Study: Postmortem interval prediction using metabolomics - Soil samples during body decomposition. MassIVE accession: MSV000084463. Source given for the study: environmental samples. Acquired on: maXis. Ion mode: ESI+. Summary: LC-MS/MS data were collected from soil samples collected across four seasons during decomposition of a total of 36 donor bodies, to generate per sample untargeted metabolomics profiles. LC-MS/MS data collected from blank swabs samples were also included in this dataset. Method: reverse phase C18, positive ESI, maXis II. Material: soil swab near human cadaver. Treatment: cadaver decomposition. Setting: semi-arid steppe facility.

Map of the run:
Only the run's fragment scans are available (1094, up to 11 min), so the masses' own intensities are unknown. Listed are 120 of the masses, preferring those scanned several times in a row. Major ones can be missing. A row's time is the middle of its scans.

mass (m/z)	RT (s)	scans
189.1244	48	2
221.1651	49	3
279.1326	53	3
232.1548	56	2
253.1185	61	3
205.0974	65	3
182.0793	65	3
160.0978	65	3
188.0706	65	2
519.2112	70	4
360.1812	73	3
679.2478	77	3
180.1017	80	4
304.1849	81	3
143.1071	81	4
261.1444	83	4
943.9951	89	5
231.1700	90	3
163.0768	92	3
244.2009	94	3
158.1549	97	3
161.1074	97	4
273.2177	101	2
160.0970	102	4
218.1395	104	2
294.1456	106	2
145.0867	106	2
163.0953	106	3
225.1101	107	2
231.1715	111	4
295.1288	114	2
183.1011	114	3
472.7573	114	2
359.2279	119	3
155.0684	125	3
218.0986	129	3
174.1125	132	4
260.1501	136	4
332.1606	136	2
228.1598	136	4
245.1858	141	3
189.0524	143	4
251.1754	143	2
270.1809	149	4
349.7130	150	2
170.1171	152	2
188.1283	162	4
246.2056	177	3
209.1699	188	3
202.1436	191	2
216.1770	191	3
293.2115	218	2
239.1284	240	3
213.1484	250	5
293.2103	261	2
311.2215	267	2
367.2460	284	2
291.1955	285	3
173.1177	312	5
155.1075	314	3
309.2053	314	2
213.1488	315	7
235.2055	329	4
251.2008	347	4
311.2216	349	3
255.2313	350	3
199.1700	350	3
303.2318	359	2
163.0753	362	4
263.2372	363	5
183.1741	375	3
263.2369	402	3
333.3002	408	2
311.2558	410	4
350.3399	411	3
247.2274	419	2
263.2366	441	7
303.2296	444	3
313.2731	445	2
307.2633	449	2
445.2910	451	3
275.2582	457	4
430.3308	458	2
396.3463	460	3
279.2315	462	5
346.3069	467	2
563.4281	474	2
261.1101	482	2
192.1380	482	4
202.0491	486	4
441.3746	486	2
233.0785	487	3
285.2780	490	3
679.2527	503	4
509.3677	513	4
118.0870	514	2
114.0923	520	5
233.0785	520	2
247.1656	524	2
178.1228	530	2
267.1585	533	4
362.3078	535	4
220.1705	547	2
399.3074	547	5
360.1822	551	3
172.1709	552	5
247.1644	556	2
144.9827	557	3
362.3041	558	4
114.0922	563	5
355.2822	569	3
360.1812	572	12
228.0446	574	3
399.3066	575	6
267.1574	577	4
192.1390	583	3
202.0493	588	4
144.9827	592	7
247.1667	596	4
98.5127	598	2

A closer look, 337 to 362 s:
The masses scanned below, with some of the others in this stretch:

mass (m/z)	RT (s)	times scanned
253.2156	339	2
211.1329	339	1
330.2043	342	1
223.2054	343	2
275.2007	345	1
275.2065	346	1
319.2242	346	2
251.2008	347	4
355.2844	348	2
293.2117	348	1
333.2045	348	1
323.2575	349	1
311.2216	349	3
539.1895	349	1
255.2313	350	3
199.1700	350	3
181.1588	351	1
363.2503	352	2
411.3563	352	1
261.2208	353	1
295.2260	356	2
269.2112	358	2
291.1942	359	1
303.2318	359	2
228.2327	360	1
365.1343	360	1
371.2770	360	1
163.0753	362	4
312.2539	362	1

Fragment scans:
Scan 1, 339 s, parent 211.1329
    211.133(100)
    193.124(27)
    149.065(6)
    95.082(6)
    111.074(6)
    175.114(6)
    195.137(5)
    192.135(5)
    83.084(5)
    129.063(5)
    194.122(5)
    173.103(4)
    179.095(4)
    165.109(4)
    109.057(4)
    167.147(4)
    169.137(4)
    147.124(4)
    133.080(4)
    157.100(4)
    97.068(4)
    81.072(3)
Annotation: Ion formula probably C12H19O3+. This scan alone may not settle the call.

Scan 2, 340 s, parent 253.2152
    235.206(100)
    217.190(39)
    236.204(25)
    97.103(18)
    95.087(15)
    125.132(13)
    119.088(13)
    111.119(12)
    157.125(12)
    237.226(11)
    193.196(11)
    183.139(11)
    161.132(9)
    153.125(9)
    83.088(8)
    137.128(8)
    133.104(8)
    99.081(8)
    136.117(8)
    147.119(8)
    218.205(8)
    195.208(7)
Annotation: Ion formula probably C16H29O2+. This scan alone may not settle the call. Confidence 0.83.
Peak assignments: 235.206 C16H27O+ loss of H2O; 193.196 C14H25+ loss of C2H4O2; 183.139 C11H19O2+ loss of C5H10; 125.132 C9H17+; 99.081 C6H11O+; 95.087 C7H11+

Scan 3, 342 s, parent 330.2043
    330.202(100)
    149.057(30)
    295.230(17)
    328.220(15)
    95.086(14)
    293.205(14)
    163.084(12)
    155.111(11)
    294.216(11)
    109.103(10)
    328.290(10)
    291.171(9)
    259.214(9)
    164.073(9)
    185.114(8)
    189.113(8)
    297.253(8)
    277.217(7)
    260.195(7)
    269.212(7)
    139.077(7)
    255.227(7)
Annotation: The ion is C18H29NNaO3+. This ion alone may not settle the call.

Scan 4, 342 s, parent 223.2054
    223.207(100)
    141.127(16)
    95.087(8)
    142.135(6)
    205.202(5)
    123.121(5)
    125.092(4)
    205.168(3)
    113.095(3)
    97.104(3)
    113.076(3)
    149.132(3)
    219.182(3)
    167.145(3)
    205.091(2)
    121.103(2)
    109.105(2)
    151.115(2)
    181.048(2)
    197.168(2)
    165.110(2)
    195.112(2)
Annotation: C15H27O+; most likely C15H26O as [M+H]+. No structure assigned.

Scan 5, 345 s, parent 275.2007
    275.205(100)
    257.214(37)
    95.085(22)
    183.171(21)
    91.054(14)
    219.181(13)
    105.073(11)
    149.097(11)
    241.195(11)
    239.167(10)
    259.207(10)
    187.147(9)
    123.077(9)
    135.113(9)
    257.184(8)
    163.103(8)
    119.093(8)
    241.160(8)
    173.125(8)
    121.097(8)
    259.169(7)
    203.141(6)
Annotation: Unassigned.

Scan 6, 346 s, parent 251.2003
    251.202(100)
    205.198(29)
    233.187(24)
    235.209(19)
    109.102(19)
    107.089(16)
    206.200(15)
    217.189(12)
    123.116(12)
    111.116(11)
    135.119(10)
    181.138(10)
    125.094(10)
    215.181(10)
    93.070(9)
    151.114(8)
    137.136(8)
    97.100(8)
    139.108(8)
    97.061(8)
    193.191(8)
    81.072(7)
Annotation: Ion formula probably C16H27O2+.

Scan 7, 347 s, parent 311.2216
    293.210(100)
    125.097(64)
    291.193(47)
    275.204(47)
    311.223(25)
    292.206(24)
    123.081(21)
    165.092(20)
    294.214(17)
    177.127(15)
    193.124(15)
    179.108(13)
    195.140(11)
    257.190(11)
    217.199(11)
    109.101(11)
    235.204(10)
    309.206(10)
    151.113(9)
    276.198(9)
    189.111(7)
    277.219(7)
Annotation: The ion is C18H31O4+. Confidence 0.99.
Peak assignments: 311.223 C18H31O4+ (precursor); 293.210 C18H29O3+ loss of H2O; 275.204 C18H27O2+ loss of 2 H2O; 257.190 C18H25O+ loss of 3 H2O; 235.204 C16H27O+ loss of C2H4O3; 195.140 C12H19O2+; 193.124 C12H17O2+; 189.111 C9H17O4+; 179.108 C11H15O2+; 177.127 C12H17O+; 165.092 C10H13O2+; 151.113 C10H15O+; 125.097 C8H13O+; 123.081 C8H11O+; 109.101 C8H13+

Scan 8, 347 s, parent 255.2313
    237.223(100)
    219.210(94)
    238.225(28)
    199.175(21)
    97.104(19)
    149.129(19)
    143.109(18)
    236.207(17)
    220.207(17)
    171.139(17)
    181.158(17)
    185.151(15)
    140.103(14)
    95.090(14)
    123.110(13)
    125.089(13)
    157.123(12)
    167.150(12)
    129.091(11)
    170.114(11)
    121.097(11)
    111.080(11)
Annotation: The ion is C16H31O2+. Confidence 0.99. Likely class: Lactones.
Chance of each structure for C16H30O2 [M+H]+: 5-hexadecanolide, CCCCCCCCCCCC1CCCC(=O)O1 0.14; other 0.86
Peak assignments: 237.223 C16H29O+ loss of H2O; 219.210 C16H27+ loss of 2 H2O; 181.158 C12H21O+ loss of C4H10O; 171.139 C10H19O2+ loss of C6H12; 157.123 C9H17O2+ loss of C7H14; 129.091 C7H13O2+; 111.080 C7H11O+

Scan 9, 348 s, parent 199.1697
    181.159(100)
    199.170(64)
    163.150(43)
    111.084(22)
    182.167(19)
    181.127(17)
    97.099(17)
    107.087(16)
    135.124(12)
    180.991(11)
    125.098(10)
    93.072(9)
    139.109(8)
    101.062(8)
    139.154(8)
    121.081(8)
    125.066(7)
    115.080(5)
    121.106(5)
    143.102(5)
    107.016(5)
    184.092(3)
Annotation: C12H23O2+; most likely C12H22O2 as [M+H]+. No structure assigned. Confidence 0.90. Likely class: Lactones.
Chance of each structure for C12H22O2 [M+H]+: 5-Dodecanolide, CCCCCCCC1CCCC(=O)O1 0.05; gamma-Dodecalactone, CCCCCCCCC1CCC(=O)O1 0.04; 6-hexyl-4-methyloxan-2-one, CCCCCCC1CC(C)CC(=O)O1 0.04; other 0.87
Peak assignments: 199.170 C12H23O2+ (precursor); 181.159 C12H21O+ loss of H2O; 163.150 C12H19+ loss of 2 H2O; 125.098 C8H13O+ loss of C4H10O; 107.087 C8H11+; 93.072 C7H9+

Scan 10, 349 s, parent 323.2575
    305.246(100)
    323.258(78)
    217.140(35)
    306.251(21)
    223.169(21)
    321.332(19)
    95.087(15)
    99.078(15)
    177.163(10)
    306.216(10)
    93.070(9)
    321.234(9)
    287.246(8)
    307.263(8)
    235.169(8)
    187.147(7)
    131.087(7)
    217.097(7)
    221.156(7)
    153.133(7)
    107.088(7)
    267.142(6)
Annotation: The ion is C20H35O3+. Confidence 0.93.
Peak assignments: 323.258 C20H35O3+ (precursor); 305.246 C20H33O2+ loss of H2O; 235.169 C15H23O2+ loss of C5H12O; 223.169 C14H23O2+; 177.163 C13H21+; 131.087 C10H11+; 95.087 C7H11+; 93.070 C7H9+

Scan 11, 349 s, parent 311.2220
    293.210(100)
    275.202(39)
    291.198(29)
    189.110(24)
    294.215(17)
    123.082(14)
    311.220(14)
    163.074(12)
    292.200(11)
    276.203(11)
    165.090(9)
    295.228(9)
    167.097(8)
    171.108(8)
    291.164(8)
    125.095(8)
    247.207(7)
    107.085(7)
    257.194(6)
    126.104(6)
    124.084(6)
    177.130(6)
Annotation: The ion is C18H31O4+. Confidence 0.95.
Peak assignments: 311.220 C18H31O4+ (precursor); 293.210 C18H29O3+ loss of H2O; 275.202 C18H27O2+ loss of 2 H2O; 247.207 C17H27O+ loss of CH2O2 + H2O; 165.090 C10H13O2+; 163.074 C10H11O2+; 125.095 C8H13O+; 123.082 C8H11O+; 107.085 C8H11+

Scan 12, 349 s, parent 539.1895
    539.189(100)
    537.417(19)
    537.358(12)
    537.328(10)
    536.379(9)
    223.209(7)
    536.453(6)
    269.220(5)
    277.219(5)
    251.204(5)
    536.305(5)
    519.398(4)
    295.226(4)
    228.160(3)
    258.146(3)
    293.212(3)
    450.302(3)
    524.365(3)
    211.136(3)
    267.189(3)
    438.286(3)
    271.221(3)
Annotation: Ion formula probably C27H32NaO10+. This ion alone may not settle the call.

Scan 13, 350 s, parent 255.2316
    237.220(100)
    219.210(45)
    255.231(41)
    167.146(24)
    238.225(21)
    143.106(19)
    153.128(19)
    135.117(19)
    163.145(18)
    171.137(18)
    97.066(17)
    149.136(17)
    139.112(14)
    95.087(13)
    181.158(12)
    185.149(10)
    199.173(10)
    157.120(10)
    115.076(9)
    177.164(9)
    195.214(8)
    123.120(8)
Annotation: The ion is C16H31O2+. Confidence 1.00.
Peak assignments: 255.231 C16H31O2+ (precursor); 237.220 C16H29O+ loss of H2O; 219.210 C16H27+ loss of 2 H2O; 181.158 C12H21O+ loss of C4H10O; 177.164 C13H21+; 171.137 C10H19O2+ loss of C6H12; 153.128 C10H17O+; 143.106 C8H15O2+; 139.112 C9H15O+; 135.117 C10H15+; 115.076 C6H11O2+; 97.066 C6H9O+; 95.087 C7H11+

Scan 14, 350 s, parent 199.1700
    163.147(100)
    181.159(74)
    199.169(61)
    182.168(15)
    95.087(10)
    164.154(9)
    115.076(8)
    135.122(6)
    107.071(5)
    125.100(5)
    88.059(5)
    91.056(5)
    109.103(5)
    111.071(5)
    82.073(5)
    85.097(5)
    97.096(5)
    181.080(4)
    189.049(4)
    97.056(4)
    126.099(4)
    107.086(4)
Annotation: [M+H]+ of C12H22O2; a weak lead is 5-Dodecanolide, CCCCCCCC1CCCC(=O)O1 or something close to it. Confidence 0.67.
Chance of each structure for C12H22O2 [M+H]+: 5-Dodecanolide, CCCCCCCC1CCCC(=O)O1 0.29; 7-Hexyloxepan-2-one, CCCCCCC1CCCCC(=O)O1 0.09; 8-pentyloxocan-2-one, CCCCCC1CCCCCC(=O)O1 0.06; gamma-Dodecalactone, CCCCCCCCC1CCC(=O)O1 0.04; 5,5-dibutyloxolan-2-one, CCCCC1(CCCC)CCC(=O)O1 0.04; other 0.48
Peak assignments: 199.169 C12H23O2+ (precursor); 181.159 C12H21O+ loss of H2O; 163.147 C12H19+ loss of 2 H2O; 115.076 C6H11O2+ loss of C6H12; 109.103 C8H13+ loss of C4H10O2; 95.087 C7H11+; 91.056 C7H7+

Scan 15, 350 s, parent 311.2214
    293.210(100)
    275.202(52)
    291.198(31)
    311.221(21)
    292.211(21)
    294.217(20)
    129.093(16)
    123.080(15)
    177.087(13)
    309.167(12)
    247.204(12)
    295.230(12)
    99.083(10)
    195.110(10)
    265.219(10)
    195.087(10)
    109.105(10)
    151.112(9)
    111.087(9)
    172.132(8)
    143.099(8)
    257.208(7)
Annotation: The ion is C18H31O4+. Confidence 0.98.
Peak assignments: 311.221 C18H31O4+ (precursor); 293.210 C18H29O3+ loss of H2O; 275.202 C18H27O2+ loss of 2 H2O; 257.208 C15H29O3+ loss of C3H2O; 247.204 C17H27O+ loss of CH2O2 + H2O; 151.112 C10H15O+; 129.093 C7H13O2+; 123.080 C8H11O+

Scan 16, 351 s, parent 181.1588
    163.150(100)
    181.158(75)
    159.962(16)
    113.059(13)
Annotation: Appears at about the same time as scan 14, and together they fit one molecule, C12H22O2, as [M+H]+ there and [M+H-H2O]+ here. So this ion is probably C12H21O+.
Peak assignments: 181.158 C12H21O+ (precursor); 163.150 C12H19+ loss of H2O

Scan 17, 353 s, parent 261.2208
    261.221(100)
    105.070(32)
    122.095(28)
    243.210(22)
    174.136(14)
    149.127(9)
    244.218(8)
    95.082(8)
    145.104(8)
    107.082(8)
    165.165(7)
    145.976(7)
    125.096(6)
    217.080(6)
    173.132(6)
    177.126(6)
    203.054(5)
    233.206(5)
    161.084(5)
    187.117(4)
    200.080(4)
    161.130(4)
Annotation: Ion formula probably C18H29O+.

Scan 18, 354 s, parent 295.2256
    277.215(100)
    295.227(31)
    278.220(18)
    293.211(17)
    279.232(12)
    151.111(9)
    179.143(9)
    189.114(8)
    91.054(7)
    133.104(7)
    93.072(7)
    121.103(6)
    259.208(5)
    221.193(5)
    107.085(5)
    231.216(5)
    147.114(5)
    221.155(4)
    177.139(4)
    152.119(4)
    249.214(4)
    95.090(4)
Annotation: The ion is C18H31O3+. Confidence 0.99. Likely class: Fatty Acyls.
Peak assignments: 295.227 C18H31O3+ (precursor); 277.215 C18H29O2+ loss of H2O; 259.208 C18H27O+ loss of 2 H2O; 221.155 C14H21O2+ loss of C4H10O; 179.143 C12H19O+; 151.111 C10H15O+; 121.103 C9H13+; 107.085 C8H11+; 93.072 C7H9+; 91.054 C7H7+

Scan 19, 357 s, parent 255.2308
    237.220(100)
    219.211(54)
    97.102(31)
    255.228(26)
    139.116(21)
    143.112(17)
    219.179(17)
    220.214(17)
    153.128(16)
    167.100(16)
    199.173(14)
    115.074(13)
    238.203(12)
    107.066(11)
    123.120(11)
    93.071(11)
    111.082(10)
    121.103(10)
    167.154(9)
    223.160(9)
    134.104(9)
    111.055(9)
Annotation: The ion is C16H31O2+. Confidence 0.98.
Peak assignments: 237.220 C16H29O+ loss of H2O; 219.211 C16H27+ loss of 2 H2O; 153.128 C10H17O+; 121.103 C9H13+; 115.074 C6H11O2+; 111.082 C7H11O+; 97.102 C7H13+; 93.071 C7H9+

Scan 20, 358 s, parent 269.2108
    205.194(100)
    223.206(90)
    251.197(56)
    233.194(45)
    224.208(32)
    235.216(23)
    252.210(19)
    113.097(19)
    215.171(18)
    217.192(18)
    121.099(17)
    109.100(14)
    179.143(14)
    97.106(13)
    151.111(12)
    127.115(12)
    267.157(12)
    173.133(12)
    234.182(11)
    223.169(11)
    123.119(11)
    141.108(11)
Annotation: The ion is C16H29O3+.

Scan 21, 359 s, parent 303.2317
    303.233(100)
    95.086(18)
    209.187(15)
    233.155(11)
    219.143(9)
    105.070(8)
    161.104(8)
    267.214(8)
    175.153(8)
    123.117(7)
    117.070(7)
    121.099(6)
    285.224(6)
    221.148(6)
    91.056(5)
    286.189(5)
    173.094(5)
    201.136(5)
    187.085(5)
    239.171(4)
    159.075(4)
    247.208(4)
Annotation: The ion is C20H31O2+.

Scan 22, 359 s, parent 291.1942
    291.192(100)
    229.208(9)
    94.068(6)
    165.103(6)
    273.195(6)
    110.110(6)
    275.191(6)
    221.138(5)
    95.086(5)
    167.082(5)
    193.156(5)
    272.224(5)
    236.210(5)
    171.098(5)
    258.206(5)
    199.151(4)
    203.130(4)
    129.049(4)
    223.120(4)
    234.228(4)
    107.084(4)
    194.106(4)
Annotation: Ion formula probably C16H28NaO3+. This ion alone may not settle the call.

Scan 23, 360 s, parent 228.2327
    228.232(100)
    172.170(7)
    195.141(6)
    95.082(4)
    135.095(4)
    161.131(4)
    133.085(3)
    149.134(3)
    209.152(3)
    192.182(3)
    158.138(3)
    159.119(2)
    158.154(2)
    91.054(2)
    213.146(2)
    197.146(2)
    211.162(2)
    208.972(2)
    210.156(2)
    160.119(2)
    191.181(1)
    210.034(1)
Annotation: Precursor loses C4H8 to 172.170.

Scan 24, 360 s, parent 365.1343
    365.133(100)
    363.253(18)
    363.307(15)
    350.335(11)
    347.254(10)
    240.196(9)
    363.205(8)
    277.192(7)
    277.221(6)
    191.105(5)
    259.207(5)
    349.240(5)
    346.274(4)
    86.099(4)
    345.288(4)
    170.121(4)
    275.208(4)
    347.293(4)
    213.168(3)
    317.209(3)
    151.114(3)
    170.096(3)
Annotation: The ion is C20H22NaO5+. This ion alone may not settle the call.

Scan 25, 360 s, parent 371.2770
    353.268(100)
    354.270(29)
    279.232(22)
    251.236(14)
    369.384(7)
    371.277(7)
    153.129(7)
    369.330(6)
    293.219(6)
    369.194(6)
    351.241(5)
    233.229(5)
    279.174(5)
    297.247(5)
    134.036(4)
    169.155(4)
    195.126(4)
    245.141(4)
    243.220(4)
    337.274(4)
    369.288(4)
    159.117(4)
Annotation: Ion formula probably C21H39O5+. Confidence 0.77.
Peak assignments: 371.277 C21H39O5+ (precursor); 353.268 C21H37O4+ loss of H2O; 279.232 C18H31O2+ loss of C3H8O3; 251.236 C17H31O+; 245.141 C12H21O5+; 233.229 C17H29+

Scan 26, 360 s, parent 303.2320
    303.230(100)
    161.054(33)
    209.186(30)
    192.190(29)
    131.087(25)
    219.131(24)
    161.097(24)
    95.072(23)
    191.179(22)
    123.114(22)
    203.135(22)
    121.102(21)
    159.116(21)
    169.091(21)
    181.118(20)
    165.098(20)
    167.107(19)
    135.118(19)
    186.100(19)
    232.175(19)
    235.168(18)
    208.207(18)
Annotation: The ion is C20H31O2+. This scan alone may not settle the call. Much of the strong signal is not assigned to this ion.

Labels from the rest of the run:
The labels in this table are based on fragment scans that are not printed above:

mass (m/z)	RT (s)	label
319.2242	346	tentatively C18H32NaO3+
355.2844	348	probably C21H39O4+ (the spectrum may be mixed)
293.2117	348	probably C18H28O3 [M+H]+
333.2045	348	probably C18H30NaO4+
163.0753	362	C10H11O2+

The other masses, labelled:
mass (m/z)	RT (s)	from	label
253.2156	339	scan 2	tentatively C16H29O2+
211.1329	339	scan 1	tentatively C12H19O3+
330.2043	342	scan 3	probably C18H29NNaO3+
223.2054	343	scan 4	probably C15H26O [M+H]+
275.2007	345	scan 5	not assigned
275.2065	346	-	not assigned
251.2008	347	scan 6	tentatively C16H27O2+
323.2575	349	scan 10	C20H35O3+
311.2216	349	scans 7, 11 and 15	C18H31O4+
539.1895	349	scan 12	tentatively C27H32NaO10+
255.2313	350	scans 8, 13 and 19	C16H31O2+
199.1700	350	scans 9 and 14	tentatively 5-Dodecanolide or an isomer, C12H22O2 [M+H]+
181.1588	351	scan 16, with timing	probably [M+H-H2O]+ of the molecule that gives 199.1700 (tentatively 5-Dodecanolide or an isomer)
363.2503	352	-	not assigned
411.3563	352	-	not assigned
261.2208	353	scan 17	tentatively C18H29O+
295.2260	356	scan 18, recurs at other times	C18H31O3+ (perhaps background, or a peak's tail)
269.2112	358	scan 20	probably C16H29O3+
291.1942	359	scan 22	tentatively C16H28NaO3+
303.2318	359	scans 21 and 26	probably C20H31O2+
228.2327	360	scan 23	not assigned
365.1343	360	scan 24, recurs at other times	probably C20H22NaO5+ (perhaps background, or a peak's tail)
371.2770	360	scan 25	tentatively C21H39O5+
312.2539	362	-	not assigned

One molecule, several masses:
- At 350 s, 2 masses probably come from one molecule, tentatively 5-Dodecanolide or an isomer (C12H22O2): 199.1700 [M+H]+ and 181.1588 [M+H-H2O]+.